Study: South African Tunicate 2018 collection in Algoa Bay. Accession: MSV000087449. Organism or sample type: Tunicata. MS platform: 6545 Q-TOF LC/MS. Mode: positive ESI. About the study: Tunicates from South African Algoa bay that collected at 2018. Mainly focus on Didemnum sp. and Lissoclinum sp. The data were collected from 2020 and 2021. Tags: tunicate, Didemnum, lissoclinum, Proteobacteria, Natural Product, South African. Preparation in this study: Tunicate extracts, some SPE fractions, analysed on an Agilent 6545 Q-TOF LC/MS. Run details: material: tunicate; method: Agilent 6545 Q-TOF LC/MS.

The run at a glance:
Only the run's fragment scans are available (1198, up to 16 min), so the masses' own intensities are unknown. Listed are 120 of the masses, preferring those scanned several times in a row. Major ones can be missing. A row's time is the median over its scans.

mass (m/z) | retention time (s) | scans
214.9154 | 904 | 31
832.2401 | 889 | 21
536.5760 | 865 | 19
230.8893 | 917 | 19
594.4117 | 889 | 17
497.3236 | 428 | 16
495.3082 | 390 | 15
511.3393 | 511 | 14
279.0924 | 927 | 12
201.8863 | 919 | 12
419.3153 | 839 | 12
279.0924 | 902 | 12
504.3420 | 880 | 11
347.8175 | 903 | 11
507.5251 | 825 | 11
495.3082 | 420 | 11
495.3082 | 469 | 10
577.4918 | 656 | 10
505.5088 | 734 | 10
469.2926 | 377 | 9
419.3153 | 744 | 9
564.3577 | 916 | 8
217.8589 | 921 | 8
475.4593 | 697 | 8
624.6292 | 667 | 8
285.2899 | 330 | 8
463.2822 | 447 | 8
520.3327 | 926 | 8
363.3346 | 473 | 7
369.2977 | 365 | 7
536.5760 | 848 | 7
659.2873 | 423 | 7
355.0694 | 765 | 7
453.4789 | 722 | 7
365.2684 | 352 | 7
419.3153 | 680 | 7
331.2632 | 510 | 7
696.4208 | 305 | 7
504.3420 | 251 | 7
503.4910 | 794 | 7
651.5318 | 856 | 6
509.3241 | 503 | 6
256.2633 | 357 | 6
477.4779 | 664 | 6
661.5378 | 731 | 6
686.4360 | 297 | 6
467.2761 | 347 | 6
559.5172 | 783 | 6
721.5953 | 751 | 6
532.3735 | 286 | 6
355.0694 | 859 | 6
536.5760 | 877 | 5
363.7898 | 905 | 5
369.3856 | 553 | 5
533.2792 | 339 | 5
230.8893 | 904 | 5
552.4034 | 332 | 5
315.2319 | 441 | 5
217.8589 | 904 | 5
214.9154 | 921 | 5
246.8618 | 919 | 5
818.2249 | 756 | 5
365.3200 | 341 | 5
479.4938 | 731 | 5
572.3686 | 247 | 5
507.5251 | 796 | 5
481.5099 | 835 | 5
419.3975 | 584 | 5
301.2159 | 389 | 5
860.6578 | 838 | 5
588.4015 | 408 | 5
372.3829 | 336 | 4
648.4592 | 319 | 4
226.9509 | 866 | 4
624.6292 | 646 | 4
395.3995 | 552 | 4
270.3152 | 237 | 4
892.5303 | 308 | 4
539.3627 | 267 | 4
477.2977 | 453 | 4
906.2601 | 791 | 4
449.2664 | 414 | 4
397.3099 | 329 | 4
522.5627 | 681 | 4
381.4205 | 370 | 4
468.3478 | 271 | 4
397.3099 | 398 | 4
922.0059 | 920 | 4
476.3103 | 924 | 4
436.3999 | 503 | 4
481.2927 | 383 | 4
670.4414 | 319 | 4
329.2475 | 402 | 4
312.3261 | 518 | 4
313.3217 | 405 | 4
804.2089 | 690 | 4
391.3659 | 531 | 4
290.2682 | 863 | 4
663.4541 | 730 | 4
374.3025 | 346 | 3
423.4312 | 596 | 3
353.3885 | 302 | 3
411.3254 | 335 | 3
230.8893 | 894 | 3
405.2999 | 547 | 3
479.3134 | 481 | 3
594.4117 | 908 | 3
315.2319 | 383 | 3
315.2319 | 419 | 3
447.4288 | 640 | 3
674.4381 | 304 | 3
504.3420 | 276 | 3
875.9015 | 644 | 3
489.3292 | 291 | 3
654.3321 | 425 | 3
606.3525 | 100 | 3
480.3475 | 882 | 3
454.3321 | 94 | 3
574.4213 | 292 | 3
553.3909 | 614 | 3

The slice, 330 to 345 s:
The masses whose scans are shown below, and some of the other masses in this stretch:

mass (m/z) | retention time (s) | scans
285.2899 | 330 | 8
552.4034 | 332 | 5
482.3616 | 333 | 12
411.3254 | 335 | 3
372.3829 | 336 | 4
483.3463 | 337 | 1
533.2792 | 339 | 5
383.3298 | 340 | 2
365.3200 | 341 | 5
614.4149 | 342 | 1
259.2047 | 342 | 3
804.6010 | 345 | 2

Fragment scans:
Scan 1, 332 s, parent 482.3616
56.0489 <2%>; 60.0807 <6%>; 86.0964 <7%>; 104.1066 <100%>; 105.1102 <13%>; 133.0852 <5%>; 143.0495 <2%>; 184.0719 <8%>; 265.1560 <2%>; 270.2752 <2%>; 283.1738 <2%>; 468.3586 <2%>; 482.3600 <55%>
LPC O-16:0, C24H52NO6P, [M+H]+ (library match).

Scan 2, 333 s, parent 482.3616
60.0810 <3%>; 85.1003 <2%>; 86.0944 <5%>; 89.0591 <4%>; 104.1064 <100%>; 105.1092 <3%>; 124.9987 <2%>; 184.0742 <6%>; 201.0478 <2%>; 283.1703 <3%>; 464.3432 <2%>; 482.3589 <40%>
C24H52NO6P, seen as [M+H]+: LPC O-16:0. (ether lysophosphatidylcholine)

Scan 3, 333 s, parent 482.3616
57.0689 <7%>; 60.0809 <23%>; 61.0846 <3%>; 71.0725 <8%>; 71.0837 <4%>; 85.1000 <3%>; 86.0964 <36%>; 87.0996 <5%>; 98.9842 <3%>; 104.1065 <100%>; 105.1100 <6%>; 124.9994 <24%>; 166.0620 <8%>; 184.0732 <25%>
Ion C24H53NO6P+, likely [M+H]+ of C24H52NO6P; structure open. (p = 0.95) Class: Glycerophospholipids.

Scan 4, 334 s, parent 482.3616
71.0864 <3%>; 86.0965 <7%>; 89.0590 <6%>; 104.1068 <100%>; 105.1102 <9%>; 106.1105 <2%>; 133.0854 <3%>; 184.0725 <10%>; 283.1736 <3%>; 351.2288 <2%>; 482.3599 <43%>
Lipid LPC O-16:0 (C24H52NO6P, [M+H]+), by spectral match. The isomer PC O-16:0 fits about as well. Belongs to ether lysophosphatidylcholine.

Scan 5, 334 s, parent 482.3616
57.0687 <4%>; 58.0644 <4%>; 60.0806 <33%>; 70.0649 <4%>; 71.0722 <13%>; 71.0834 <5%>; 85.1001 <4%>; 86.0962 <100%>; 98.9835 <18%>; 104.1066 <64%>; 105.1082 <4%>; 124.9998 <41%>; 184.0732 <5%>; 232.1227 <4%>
Ion C24H53NO6P+, likely [M+H]+ of C24H52NO6P; structure open. (p = 0.81) Class: Glycerophospholipids.

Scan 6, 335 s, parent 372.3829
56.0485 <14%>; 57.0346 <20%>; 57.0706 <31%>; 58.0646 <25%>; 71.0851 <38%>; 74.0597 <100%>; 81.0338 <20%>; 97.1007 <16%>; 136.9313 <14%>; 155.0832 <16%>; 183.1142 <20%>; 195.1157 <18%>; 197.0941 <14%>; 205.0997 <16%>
Ion C23H50NO2+, likely [M+H]+ of C23H49NO2; structure open. This scan alone may not settle the call. (p = 0.90)

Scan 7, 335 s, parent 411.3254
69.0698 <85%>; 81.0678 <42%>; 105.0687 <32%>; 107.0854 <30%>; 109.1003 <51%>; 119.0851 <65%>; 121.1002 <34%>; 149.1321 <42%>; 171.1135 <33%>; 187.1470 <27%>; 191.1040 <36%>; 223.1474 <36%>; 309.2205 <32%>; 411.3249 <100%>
The ion is C28H43O2+. (p = 0.93)

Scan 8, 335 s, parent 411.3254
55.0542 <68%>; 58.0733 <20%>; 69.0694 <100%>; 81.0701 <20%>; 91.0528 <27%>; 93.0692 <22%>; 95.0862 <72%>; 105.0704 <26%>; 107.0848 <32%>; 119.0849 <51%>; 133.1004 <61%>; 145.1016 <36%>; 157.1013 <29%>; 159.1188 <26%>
Small ions: 133.1004 C10H13+, 119.0849 C9H11+, 107.0848 C8H11+, 69.0694 C5H9+, 55.0542 C4H7+.

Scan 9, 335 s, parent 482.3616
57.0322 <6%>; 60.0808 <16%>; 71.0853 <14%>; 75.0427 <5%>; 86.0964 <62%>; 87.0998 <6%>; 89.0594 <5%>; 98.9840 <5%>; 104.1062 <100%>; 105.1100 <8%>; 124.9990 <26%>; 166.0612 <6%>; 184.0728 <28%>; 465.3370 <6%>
Ion C24H53NO6P+, likely [M+H]+ of C24H52NO6P; structure open. (p = 0.94) Class: Glycerophospholipids.

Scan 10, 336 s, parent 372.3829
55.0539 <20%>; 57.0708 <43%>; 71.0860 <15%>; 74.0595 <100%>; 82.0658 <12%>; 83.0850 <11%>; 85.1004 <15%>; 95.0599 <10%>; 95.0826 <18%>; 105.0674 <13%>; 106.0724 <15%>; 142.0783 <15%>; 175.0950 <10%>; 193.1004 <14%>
Ion formula probably C23H50NO2+. (p = 0.68).
Possible structures for C23H46O2 [M+NH4]+ (probability): 0.10 Tricosanoate, CCCCCCCCCCCCCCCCCCCCCCC(=O)O; 0.90 none of these

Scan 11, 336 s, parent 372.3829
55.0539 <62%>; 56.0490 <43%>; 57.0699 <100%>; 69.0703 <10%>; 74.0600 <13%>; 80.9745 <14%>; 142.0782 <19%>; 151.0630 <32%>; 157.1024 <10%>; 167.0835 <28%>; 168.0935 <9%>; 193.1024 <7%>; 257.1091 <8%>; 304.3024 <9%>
Ion formula probably C23H50NO2+. (p = 0.60)

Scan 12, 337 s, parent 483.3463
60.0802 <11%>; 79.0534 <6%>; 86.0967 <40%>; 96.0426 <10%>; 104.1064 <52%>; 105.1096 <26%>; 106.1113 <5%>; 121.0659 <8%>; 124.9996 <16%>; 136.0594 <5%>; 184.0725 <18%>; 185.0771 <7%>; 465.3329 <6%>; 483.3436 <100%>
Losses from the precursor: H2O to 465.3329. Small ions: 104.1064 C5H14NO+, 86.0967 C5H12N+, 79.0534 C6H7+, 60.0802 C3H10N+.

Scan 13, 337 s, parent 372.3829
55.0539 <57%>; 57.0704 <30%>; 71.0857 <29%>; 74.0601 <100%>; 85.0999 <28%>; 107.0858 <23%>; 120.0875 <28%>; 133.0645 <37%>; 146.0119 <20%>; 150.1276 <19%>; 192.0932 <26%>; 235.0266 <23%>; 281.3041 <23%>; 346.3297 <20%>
The ion is C23H50NO2+. This scan alone may not settle the call.

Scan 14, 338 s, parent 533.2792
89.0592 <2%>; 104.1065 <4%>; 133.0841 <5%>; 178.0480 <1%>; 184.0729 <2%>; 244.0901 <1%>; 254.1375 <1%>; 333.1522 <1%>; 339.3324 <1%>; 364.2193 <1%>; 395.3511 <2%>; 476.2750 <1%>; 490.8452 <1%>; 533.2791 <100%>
Small ions: 104.1065 C5H14NO+, 89.0592 C4H9O2+.

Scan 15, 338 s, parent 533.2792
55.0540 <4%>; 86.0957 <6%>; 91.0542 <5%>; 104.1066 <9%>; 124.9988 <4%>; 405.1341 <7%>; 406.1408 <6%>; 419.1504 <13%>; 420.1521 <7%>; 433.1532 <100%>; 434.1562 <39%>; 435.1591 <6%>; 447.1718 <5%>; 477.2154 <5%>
[M+H]+ of C35H36N2O3; best candidate, uncertain: 2-Anilino-3-methyl-6-(dibutylamino)fluoran, CCCCN(CCCC)c1ccc2c(c1)Oc1cc(C)c(Nc3ccccc3)cc1C21OC(=O)c2ccccc21. (p = 0.59). Class: Benzopyrans.
Possible structures for C35H36N2O3 [M+H]+ (probability): 0.59 2-Anilino-3-methyl-6-(dibutylamino)fluoran, CCCCN(CCCC)c1ccc2c(c1)Oc1cc(C)c(Nc3ccccc3)cc1C21OC(=O)c2ccccc21; 0.41 none of these

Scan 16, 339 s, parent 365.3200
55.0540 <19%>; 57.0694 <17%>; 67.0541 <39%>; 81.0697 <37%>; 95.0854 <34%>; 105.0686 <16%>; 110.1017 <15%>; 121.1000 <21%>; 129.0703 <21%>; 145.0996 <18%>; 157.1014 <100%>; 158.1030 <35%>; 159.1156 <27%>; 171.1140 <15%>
Ion formula probably C27H41+. (p = 0.86).
Possible structures for C27H44O2 [M+H-2H2O]+ (probability): 0.25 alfacalcidol, C=C1C(=CC=C2CCCC3(C)C2CCC3C(C)CCCC(C)C)CC(O)CC1O; 0.08 7-Oxocholesterol, CC(C)CCCC(C)C1CCC2C3C(=O)C=C4CC(O)CCC4(C)C3CCC12C; 0.06 CC(C)=CCCC(C)C1CCC2C3C(O)C=C4CC(O)CCC4(C)C3CCC12C; 0.61 none of these

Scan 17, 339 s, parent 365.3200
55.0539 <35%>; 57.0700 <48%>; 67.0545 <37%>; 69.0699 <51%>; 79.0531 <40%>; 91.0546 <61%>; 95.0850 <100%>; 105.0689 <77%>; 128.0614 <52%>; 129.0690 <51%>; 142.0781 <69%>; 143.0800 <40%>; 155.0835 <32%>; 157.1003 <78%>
Ion C27H41+, likely [M+H-2H2O]+ of C27H44O2; structure open. (p = 0.78) Class: Steroids and steroid derivatives. This scan alone may not settle the call.

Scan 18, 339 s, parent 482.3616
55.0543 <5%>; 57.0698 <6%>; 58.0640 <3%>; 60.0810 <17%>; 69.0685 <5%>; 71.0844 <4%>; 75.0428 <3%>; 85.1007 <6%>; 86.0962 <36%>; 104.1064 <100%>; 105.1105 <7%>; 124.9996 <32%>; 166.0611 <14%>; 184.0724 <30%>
Ion C24H53NO6P+, likely [M+H]+ of C24H52NO6P; structure open. (p = 0.94)

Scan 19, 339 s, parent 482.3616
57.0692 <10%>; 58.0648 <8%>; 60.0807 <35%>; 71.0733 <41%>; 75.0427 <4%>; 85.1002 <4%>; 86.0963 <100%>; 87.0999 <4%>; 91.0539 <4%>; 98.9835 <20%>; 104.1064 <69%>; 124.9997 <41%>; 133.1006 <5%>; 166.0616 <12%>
Ion C24H53NO6P+, likely [M+H]+ of C24H52NO6P; structure open. (p = 0.80)

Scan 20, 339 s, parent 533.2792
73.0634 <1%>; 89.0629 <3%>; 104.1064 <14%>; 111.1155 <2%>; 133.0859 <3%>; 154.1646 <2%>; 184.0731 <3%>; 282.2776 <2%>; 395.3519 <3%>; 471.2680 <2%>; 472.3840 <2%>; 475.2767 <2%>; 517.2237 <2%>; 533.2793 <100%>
The ion is C35H37N2O3+. This scan alone may not settle the call.

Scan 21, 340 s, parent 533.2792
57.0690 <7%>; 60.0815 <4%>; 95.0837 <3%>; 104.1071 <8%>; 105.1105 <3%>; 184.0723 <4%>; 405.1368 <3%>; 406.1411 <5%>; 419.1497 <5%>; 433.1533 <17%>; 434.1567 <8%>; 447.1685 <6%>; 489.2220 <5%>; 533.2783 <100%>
[M+H]+ of C35H36N2O3; probably 2-Anilino-3-methyl-6-(dibutylamino)fluoran, CCCCN(CCCC)c1ccc2c(c1)Oc1cc(C)c(Nc3ccccc3)cc1C21OC(=O)c2ccccc21 or a near isomer.

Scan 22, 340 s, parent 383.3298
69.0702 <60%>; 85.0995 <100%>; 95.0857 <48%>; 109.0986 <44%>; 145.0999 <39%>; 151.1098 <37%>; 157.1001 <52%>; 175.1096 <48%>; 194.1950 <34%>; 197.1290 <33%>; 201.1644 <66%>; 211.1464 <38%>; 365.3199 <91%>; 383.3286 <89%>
Ion formula probably C27H43O+. Much of the strong signal is not assigned to this ion.

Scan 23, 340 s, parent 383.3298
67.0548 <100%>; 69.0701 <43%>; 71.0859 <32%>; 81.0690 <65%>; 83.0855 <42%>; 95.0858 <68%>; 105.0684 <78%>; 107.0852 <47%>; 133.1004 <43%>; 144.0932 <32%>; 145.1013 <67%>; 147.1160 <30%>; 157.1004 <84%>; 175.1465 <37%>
The ion is C27H43O+. (p = 1.00).
Possible structures for C27H46O3 [M+H-2H2O]+ (probability): 0.14 cholest-5-ene-3beta,7alpha,26-triol, CC(CO)CCCC(C)C1CCC2C3C(O)C=C4CC(O)CCC4(C)C3CCC12C; 0.86 none of these

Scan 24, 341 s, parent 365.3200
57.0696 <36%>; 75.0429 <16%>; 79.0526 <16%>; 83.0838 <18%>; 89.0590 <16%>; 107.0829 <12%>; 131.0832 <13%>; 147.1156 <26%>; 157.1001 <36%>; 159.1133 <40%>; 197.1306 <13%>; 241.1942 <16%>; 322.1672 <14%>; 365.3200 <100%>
Ion formula probably C27H41+. This scan alone may not settle the call.

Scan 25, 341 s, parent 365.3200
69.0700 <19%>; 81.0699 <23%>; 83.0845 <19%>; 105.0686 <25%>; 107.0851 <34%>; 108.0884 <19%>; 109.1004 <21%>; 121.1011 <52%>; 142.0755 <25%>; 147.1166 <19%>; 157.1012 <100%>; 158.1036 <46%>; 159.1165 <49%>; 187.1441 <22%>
Ion C27H41+, likely [M+H-2H2O]+ of C27H44O2; structure open. This scan alone may not settle the call. (p = 0.78)

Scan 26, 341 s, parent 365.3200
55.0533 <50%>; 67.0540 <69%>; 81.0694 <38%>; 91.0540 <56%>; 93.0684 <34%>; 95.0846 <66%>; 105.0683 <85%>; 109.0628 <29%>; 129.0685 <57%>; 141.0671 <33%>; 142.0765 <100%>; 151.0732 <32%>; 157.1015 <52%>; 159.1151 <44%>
Ion C27H41+, likely [M+H-2H2O]+ of C27H44O2; structure open. (p = 0.78) Class: Steroids and steroid derivatives. This scan alone may not settle the call.

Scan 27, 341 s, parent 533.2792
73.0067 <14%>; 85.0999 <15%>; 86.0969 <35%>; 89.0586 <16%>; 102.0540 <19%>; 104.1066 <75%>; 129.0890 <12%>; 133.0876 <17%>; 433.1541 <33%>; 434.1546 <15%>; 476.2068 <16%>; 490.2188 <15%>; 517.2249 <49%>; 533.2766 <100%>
[M+H]+ of C35H36N2O3; probably 2-Anilino-3-methyl-6-(dibutylamino)fluoran, CCCCN(CCCC)c1ccc2c(c1)Oc1cc(C)c(Nc3ccccc3)cc1C21OC(=O)c2ccccc21 or a near isomer. This scan alone may not settle the call. (p = 0.70).
Possible structures for C35H36N2O3 [M+H]+ (probability): 0.27 2-Anilino-3-methyl-6-(dibutylamino)fluoran, CCCCN(CCCC)c1ccc2c(c1)Oc1cc(C)c(Nc3ccccc3)cc1C21OC(=O)c2ccccc21; 0.03 CCN(CCCC(C)C)c1ccc2c(c1)Oc1cc(C)c(Nc3ccccc3)cc1C21OC(=O)c2ccccc21 (in silico); 0.03 Cc1cc2c(cc1Nc1ccccc1)C1(OC(=O)c3ccccc31)c1ccc(N(CC(C)C)CC(C)C)cc1O2; 0.67 none of these

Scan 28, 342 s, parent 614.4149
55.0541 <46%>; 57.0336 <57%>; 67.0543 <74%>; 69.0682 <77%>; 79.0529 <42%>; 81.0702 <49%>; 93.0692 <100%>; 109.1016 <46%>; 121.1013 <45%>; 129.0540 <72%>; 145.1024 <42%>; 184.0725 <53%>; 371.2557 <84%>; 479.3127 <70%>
Small ions: 129.0540 C6H9O3+, 93.0692 C7H9+, 81.0702 C6H9+, 67.0543 C5H7+, 57.0336 C3H5O+.

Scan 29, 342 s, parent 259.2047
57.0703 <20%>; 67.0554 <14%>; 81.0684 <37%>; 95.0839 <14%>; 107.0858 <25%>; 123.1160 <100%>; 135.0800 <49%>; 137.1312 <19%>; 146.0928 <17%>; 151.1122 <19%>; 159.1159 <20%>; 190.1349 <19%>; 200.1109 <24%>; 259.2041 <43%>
Ion formula probably C18H27O+. (p = 0.59)

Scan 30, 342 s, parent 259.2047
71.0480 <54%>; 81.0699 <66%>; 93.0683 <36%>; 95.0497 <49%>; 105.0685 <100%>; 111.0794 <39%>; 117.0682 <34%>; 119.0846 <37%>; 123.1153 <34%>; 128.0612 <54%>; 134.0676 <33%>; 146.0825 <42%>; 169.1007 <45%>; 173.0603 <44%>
Ion formula probably C18H27O+. (p = 0.59)

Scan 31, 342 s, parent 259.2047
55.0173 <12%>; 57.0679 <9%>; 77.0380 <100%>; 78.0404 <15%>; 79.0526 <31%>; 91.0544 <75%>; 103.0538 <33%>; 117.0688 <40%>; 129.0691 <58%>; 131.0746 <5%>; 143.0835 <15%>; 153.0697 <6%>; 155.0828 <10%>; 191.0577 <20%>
The ion is C18H27O+. (p = 0.92)

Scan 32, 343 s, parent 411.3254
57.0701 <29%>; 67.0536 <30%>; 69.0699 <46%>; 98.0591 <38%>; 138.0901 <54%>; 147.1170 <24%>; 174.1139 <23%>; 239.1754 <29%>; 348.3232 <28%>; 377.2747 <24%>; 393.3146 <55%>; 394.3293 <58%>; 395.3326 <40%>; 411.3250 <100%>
Small ions: 147.1170 C11H15+, 69.0699 C5H9+, 67.0536 C5H7+, 57.0701 C4H9+.

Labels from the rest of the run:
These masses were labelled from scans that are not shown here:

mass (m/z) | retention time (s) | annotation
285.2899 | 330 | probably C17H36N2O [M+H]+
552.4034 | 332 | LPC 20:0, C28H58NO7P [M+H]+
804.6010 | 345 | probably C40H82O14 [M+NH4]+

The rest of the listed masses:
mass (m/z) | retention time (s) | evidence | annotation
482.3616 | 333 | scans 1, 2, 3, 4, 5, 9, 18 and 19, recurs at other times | putatively LPC O-16:0, C24H52NO6P [M+H]+ (perhaps background, or a peak's tail)
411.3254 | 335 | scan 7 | C28H43O2+
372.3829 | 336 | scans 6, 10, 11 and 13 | probably C23H49NO2 [M+H]+
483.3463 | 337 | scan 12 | unlabelled
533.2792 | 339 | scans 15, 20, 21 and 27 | likely 2-Anilino-3-methyl-6-(dibutylamino)fluoran or an isomer, C35H36N2O3 [M+H]+, usually a lab contaminant
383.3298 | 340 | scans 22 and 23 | tentatively C27H43O+ (the spectrum may be mixed)
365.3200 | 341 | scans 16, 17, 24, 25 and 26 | probably C27H44O2 [M+H-2H2O]+
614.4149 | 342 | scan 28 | unlabelled
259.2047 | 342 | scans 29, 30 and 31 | tentatively C18H27O+